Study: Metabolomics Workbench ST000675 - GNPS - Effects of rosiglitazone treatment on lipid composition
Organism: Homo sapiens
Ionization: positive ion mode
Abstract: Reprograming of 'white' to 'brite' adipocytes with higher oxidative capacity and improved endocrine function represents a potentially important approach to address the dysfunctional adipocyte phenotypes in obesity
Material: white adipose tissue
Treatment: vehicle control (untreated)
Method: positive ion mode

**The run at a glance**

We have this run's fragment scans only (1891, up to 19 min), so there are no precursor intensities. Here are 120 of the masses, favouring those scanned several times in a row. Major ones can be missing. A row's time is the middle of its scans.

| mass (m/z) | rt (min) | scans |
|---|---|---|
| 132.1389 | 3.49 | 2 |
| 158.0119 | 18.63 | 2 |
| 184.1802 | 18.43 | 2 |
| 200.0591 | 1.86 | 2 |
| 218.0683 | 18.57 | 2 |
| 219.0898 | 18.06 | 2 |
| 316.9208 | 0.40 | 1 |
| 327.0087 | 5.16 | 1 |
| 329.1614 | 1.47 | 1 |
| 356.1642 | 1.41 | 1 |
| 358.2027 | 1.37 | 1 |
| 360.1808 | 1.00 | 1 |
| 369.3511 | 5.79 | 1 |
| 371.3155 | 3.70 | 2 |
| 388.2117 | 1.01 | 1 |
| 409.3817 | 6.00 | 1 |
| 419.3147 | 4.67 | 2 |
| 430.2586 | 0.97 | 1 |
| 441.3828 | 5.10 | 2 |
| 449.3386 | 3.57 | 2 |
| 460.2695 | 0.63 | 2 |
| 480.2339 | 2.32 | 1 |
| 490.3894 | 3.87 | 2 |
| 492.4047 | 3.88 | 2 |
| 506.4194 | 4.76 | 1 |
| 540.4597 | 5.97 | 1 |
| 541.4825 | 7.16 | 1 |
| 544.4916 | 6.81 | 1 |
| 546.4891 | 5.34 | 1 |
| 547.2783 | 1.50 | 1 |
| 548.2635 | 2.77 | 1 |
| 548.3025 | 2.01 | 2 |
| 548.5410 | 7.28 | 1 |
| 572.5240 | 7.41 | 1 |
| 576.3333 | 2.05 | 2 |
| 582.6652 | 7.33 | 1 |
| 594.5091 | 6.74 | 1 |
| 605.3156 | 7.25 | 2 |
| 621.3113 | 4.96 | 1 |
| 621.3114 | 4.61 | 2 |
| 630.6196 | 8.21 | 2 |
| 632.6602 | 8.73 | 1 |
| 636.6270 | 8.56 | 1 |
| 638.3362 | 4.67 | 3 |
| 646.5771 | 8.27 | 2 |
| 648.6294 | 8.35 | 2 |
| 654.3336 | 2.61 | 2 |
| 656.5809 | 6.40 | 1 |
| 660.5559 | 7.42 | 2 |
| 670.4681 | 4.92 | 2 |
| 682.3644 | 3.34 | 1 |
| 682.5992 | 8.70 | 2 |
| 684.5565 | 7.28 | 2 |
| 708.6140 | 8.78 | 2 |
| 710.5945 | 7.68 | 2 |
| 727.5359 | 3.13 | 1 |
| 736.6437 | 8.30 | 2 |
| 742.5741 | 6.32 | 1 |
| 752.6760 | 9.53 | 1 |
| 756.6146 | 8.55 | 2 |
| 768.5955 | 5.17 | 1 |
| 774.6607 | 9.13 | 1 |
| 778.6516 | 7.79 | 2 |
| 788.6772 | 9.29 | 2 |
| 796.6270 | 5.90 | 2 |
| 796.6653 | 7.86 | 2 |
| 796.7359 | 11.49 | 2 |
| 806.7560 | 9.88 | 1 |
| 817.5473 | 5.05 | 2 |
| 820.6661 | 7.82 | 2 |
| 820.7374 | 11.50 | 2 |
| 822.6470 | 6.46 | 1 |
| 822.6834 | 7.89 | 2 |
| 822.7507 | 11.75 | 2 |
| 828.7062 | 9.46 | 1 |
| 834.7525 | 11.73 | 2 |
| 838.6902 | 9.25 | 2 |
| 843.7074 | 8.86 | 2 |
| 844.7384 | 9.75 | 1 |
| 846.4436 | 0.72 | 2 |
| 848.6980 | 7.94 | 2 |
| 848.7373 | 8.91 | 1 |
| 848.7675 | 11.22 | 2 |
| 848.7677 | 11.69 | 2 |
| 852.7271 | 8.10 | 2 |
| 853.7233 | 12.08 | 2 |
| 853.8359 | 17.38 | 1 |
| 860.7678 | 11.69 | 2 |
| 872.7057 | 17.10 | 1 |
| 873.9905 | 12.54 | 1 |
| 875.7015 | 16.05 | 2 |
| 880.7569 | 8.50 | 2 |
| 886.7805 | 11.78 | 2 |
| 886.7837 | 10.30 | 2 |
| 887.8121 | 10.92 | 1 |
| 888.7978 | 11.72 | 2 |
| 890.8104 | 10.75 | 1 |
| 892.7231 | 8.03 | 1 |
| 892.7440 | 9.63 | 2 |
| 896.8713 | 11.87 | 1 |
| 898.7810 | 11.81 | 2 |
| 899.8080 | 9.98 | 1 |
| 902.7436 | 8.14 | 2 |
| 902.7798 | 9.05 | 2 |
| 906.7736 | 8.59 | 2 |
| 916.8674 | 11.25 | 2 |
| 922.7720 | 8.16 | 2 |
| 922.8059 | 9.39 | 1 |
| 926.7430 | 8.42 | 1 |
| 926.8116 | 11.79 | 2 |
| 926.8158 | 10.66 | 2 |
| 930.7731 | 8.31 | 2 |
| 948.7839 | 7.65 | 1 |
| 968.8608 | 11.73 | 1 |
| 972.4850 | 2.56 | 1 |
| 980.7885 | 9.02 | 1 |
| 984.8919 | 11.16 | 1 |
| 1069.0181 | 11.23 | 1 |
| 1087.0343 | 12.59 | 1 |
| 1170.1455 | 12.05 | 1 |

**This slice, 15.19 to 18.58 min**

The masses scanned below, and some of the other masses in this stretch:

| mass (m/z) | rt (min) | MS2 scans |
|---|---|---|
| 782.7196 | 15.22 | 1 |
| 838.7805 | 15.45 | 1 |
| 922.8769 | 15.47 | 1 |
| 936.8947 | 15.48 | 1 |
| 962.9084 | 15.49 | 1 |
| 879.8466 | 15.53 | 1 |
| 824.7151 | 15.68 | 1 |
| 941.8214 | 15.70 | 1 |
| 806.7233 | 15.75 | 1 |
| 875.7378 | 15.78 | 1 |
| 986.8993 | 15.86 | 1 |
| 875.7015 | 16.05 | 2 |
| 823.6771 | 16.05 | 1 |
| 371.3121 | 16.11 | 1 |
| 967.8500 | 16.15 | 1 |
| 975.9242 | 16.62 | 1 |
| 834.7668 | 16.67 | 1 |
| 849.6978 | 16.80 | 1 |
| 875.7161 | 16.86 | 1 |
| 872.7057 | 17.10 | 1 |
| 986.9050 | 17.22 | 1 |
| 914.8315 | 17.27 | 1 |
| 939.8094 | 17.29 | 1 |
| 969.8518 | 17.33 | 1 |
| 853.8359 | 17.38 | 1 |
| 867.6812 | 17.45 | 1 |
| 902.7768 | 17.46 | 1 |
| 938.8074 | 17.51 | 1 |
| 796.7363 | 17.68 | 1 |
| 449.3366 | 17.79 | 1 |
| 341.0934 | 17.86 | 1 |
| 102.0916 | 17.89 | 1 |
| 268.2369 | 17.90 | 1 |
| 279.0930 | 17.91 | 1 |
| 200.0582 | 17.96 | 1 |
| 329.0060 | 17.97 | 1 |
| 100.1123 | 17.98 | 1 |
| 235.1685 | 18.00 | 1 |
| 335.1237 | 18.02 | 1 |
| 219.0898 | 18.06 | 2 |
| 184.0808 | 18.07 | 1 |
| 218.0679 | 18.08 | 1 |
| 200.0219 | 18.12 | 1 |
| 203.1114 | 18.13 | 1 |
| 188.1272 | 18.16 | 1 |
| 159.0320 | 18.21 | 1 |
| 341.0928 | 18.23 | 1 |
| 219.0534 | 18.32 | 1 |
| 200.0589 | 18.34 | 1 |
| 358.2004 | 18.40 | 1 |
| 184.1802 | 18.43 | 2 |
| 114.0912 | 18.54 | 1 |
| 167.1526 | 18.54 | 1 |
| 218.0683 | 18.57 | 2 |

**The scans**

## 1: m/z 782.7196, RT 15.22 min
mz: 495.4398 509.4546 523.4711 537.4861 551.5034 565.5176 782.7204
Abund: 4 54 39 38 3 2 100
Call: Lipid: TG 45:0 (C48H92O6, [M+NH4]+). Sum composition; the individual chains are not resolved.
Fragment ions:
  495.4398 = C31H59O4+
  509.4546 = C32H61O4+
  523.4711 = C33H63O4+
  537.4861 = C34H65O4+
  551.5034 = C35H67O4+
  565.5176 = C36H69O4+
  782.7204 = precursor

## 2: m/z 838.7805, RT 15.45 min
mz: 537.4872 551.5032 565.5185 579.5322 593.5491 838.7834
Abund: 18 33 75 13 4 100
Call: [M+NH4]+ of TG 49:0, C52H100O6 (rule-based lipid annotation). Sum composition; the individual chains are not resolved.
Fragment ions:
  537.4872 = C34H65O4+
  551.5032 = C35H67O4+
  565.5185 = C36H69O4+
  579.5322 = C37H71O4+
  593.5491 = C38H73O4+
  838.7834 = precursor

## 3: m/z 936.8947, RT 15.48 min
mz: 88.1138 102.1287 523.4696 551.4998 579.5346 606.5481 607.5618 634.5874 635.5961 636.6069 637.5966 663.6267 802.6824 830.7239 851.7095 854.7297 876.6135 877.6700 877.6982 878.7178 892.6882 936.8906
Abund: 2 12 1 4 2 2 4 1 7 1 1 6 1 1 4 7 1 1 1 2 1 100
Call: Ion formula probably C59H118NO6+. (p = 0.74). Likely class: Glycerolipids.
Fragment ions:
  523.4696 = C33H63O4+
  551.4998 = C35H67O4+
  579.5346 = C37H71O4+
  607.5618 = C39H75O4+
  635.5961 = C41H79O4+
  663.6267 = C43H83O4+
  936.8906 = precursor

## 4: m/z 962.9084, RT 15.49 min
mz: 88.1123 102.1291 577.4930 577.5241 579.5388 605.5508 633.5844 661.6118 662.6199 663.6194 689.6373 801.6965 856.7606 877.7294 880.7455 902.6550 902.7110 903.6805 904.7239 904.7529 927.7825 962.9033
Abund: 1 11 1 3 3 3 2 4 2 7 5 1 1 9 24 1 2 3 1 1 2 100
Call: Level 4: C61H120NO6+.
Fragment ions:
  88.1123 = C5H14N+
  102.1291 = C6H16N+
  577.5241 = C37H69O4+
  579.5388 = C37H71O4+
  605.5508 = C39H73O4+
  633.5844 = C41H77O4+
  661.6118 = C43H81O4+
  962.9033 = precursor

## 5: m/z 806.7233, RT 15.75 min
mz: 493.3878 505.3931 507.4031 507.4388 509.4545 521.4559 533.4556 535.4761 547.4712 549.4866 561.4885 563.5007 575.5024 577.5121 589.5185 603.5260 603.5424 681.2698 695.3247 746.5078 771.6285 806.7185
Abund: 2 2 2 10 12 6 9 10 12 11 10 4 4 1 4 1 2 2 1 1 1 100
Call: Level 3: TG 47:2 | C50H92O6 | [M+NH4]+. Only the total of carbons and double bonds is known.
Fragment ions:
  493.3878 = C30H53O5+
  507.4031 = C31H55O5+
  507.4388 = C32H59O4+
  509.4545 = C32H61O4+
  521.4559 = C33H61O4+
  533.4556 = C34H61O4+
  535.4761 = C34H63O4+
  547.4712 = C35H63O4+
  549.4866 = C35H65O4+
  561.4885 = C36H65O4+
  563.5007 = C36H67O4+
  575.5024 = C37H67O4+
  589.5185 = C38H69O4+
  806.7185 = precursor

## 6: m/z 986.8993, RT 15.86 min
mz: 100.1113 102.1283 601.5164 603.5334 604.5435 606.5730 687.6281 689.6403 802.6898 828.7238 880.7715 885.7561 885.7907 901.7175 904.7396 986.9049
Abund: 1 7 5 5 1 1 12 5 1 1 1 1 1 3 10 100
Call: Low-mass fragments fit 102.1283 C6H16N+, 100.1113 C6H14N+. No formula scored well. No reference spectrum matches.

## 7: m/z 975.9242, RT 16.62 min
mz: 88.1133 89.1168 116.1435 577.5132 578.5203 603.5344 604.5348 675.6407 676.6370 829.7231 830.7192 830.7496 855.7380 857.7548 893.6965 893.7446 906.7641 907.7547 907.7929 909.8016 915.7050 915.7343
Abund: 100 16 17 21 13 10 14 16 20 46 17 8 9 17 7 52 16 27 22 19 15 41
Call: Low-mass fragments fit 116.1435 C7H18N+, 88.1133 C5H14N+. No formula scored well. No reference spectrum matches.

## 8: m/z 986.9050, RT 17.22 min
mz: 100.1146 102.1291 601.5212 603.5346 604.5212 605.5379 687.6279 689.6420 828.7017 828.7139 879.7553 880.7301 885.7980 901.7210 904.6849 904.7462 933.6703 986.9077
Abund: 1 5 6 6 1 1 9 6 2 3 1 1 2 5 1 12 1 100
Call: Formula only (level 4): ion C63H120NO6+; adduct uncertain.
Fragment ions:
  102.1291 = C6H16N+
  601.5212 = C39H69O4+
  603.5346 = C39H71O4+
  687.6279 = C45H83O4+
  689.6420 = C45H85O4+
  885.7980 = C57H105O6+
  986.9077 = precursor

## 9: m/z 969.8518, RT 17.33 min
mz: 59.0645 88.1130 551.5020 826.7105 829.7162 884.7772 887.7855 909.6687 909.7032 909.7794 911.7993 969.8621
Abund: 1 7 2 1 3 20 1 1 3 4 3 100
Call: Ion formula probably C61H113N2O6+. This ion alone may not settle the call. (p = 0.53).
Fragment ions:
  88.1130 = C5H14N+
  551.5020 = C35H67O4+
  884.7772 = C56H102NO6+ (C5H11N lost)
  911.7993 = C59H107O6+ (C2H6N2 lost)
  969.8621 = precursor

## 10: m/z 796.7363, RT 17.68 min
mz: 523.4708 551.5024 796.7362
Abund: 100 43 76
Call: Likely formula C49H94O6 ([M+NH4]+, ion C49H98NO6+). (p = 0.97). Likely class: Glycerolipids.
Fragment ions:
  523.4708 = C33H63O4+
  551.5024 = C35H67O4+
  796.7362 = precursor

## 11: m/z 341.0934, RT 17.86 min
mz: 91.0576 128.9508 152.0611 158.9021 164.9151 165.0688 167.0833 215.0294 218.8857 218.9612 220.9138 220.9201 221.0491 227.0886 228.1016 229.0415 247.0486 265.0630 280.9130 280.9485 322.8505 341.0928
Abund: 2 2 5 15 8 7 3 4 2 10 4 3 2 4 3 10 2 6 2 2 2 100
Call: Likely formula C19H17O4P ([M+H]+, ion C19H18O4P+).

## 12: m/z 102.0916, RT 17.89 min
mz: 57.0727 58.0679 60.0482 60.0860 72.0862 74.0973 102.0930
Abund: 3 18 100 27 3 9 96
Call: Ion formula probably C5H12NO+.

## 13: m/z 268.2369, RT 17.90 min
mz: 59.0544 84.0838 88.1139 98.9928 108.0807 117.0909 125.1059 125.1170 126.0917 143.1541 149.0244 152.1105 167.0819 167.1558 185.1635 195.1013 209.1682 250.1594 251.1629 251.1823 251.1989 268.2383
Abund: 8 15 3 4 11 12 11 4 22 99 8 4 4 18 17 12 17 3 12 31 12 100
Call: Low-mass fragments fit 143.1541 C8H19N2+. No formula scored well. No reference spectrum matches.

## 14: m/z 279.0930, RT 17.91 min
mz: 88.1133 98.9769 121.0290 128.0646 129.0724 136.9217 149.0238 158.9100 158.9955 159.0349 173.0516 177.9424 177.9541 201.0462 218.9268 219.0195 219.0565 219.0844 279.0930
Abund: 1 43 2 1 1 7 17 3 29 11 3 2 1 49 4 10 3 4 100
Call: Triphenylphosphine oxide, O=P(c1ccccc1)(c1ccccc1)c1ccccc1 or a close isomer (C18H15OP, [M+H]+).

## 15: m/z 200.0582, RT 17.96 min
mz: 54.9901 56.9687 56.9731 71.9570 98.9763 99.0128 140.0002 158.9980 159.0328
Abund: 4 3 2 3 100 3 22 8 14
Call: Likely calcium adduct ion: CaC7H14NO3+. (p = 0.58)

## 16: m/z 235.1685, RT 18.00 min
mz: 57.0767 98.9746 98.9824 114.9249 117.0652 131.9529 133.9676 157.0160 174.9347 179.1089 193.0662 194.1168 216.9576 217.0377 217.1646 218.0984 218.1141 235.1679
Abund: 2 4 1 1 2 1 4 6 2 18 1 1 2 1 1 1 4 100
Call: Ion formula probably C15H23O2+. This scan alone may not settle the call.

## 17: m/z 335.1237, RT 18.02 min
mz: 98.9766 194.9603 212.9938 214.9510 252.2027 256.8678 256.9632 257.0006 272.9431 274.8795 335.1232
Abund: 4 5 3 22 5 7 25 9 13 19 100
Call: Ion formula C19H20NaO4+; adduct and structure open. This ion alone may not settle the call.

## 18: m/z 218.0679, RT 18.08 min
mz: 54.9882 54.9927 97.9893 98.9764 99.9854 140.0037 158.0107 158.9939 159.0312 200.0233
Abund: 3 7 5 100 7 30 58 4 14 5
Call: Likely calcium adduct ion: CaC5H17NO4Na+. (p = 0.55)

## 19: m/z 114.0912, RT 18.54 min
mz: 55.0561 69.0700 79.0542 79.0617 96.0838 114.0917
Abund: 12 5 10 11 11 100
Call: Ion formula C6H12NO+; adduct and structure open.

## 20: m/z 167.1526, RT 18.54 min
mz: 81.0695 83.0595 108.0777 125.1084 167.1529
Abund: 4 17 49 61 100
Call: Ion formula probably C10H19N2+. (p = 0.81).
Fragment ions:
  81.0695 = C6H9+ (C4H10N2 lost)
  83.0595 = C4H7N2+ (C6H12 lost)
  125.1084 = C7H13N2+ (C3H6 lost)
  167.1529 = precursor

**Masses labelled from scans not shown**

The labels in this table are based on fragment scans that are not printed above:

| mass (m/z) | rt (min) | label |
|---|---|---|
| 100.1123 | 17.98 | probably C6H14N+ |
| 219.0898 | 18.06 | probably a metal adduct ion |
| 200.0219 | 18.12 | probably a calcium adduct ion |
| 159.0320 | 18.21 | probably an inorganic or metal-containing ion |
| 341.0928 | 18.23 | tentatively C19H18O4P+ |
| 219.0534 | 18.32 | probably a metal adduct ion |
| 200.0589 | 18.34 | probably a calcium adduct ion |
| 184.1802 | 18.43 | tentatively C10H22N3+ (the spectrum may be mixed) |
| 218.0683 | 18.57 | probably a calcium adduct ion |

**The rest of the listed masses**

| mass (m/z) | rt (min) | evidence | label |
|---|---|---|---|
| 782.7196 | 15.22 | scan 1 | TG 45:0, C48H92O6 [M+NH4]+ |
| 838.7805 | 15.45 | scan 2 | TG 49:0, C52H100O6 [M+NH4]+ |
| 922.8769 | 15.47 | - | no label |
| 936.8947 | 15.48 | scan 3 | tentatively C59H118NO6+ |
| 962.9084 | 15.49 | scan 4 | C61H120NO6+ |
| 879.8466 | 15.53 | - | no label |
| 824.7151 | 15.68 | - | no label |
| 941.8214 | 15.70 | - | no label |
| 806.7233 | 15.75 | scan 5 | TG 47:2, C50H92O6 [M+NH4]+ |
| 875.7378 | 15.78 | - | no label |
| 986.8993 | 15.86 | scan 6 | no label |
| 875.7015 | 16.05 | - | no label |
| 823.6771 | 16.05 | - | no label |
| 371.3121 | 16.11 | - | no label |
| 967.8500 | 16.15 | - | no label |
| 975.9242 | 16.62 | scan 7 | no label |
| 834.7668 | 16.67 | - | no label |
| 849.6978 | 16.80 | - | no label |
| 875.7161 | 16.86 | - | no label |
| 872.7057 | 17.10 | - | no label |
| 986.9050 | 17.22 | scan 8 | C63H120NO6+ |
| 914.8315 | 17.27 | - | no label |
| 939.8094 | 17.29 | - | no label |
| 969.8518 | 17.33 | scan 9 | tentatively C61H113N2O6+ |
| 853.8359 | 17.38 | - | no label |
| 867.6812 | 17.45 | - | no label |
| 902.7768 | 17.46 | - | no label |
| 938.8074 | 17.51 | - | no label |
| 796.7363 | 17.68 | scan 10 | probably C49H94O6 [M+NH4]+ |
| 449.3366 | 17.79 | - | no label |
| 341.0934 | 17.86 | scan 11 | probably C19H17O4P [M+H]+ |
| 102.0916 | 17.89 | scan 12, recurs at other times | tentatively C5H12NO+ (perhaps background, or a peak's tail) |
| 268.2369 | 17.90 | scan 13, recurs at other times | no label (perhaps background, or a peak's tail) |
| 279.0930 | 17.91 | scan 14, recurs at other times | likely Triphenylphosphine oxide or an isomer, C18H15OP [M+H]+, usually a lab contaminant (perhaps background, or a peak's tail) |
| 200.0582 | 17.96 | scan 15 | probably a calcium adduct ion |
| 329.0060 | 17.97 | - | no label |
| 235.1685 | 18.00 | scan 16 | tentatively C15H23O2+ |
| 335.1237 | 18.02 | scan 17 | probably C19H20NaO4+ |
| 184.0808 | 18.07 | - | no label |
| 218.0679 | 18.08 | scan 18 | probably a calcium adduct ion |
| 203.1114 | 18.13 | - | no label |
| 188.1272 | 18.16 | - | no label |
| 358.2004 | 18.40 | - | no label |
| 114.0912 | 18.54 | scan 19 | probably C6H12NO+ |
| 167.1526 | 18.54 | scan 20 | tentatively C10H19N2+ |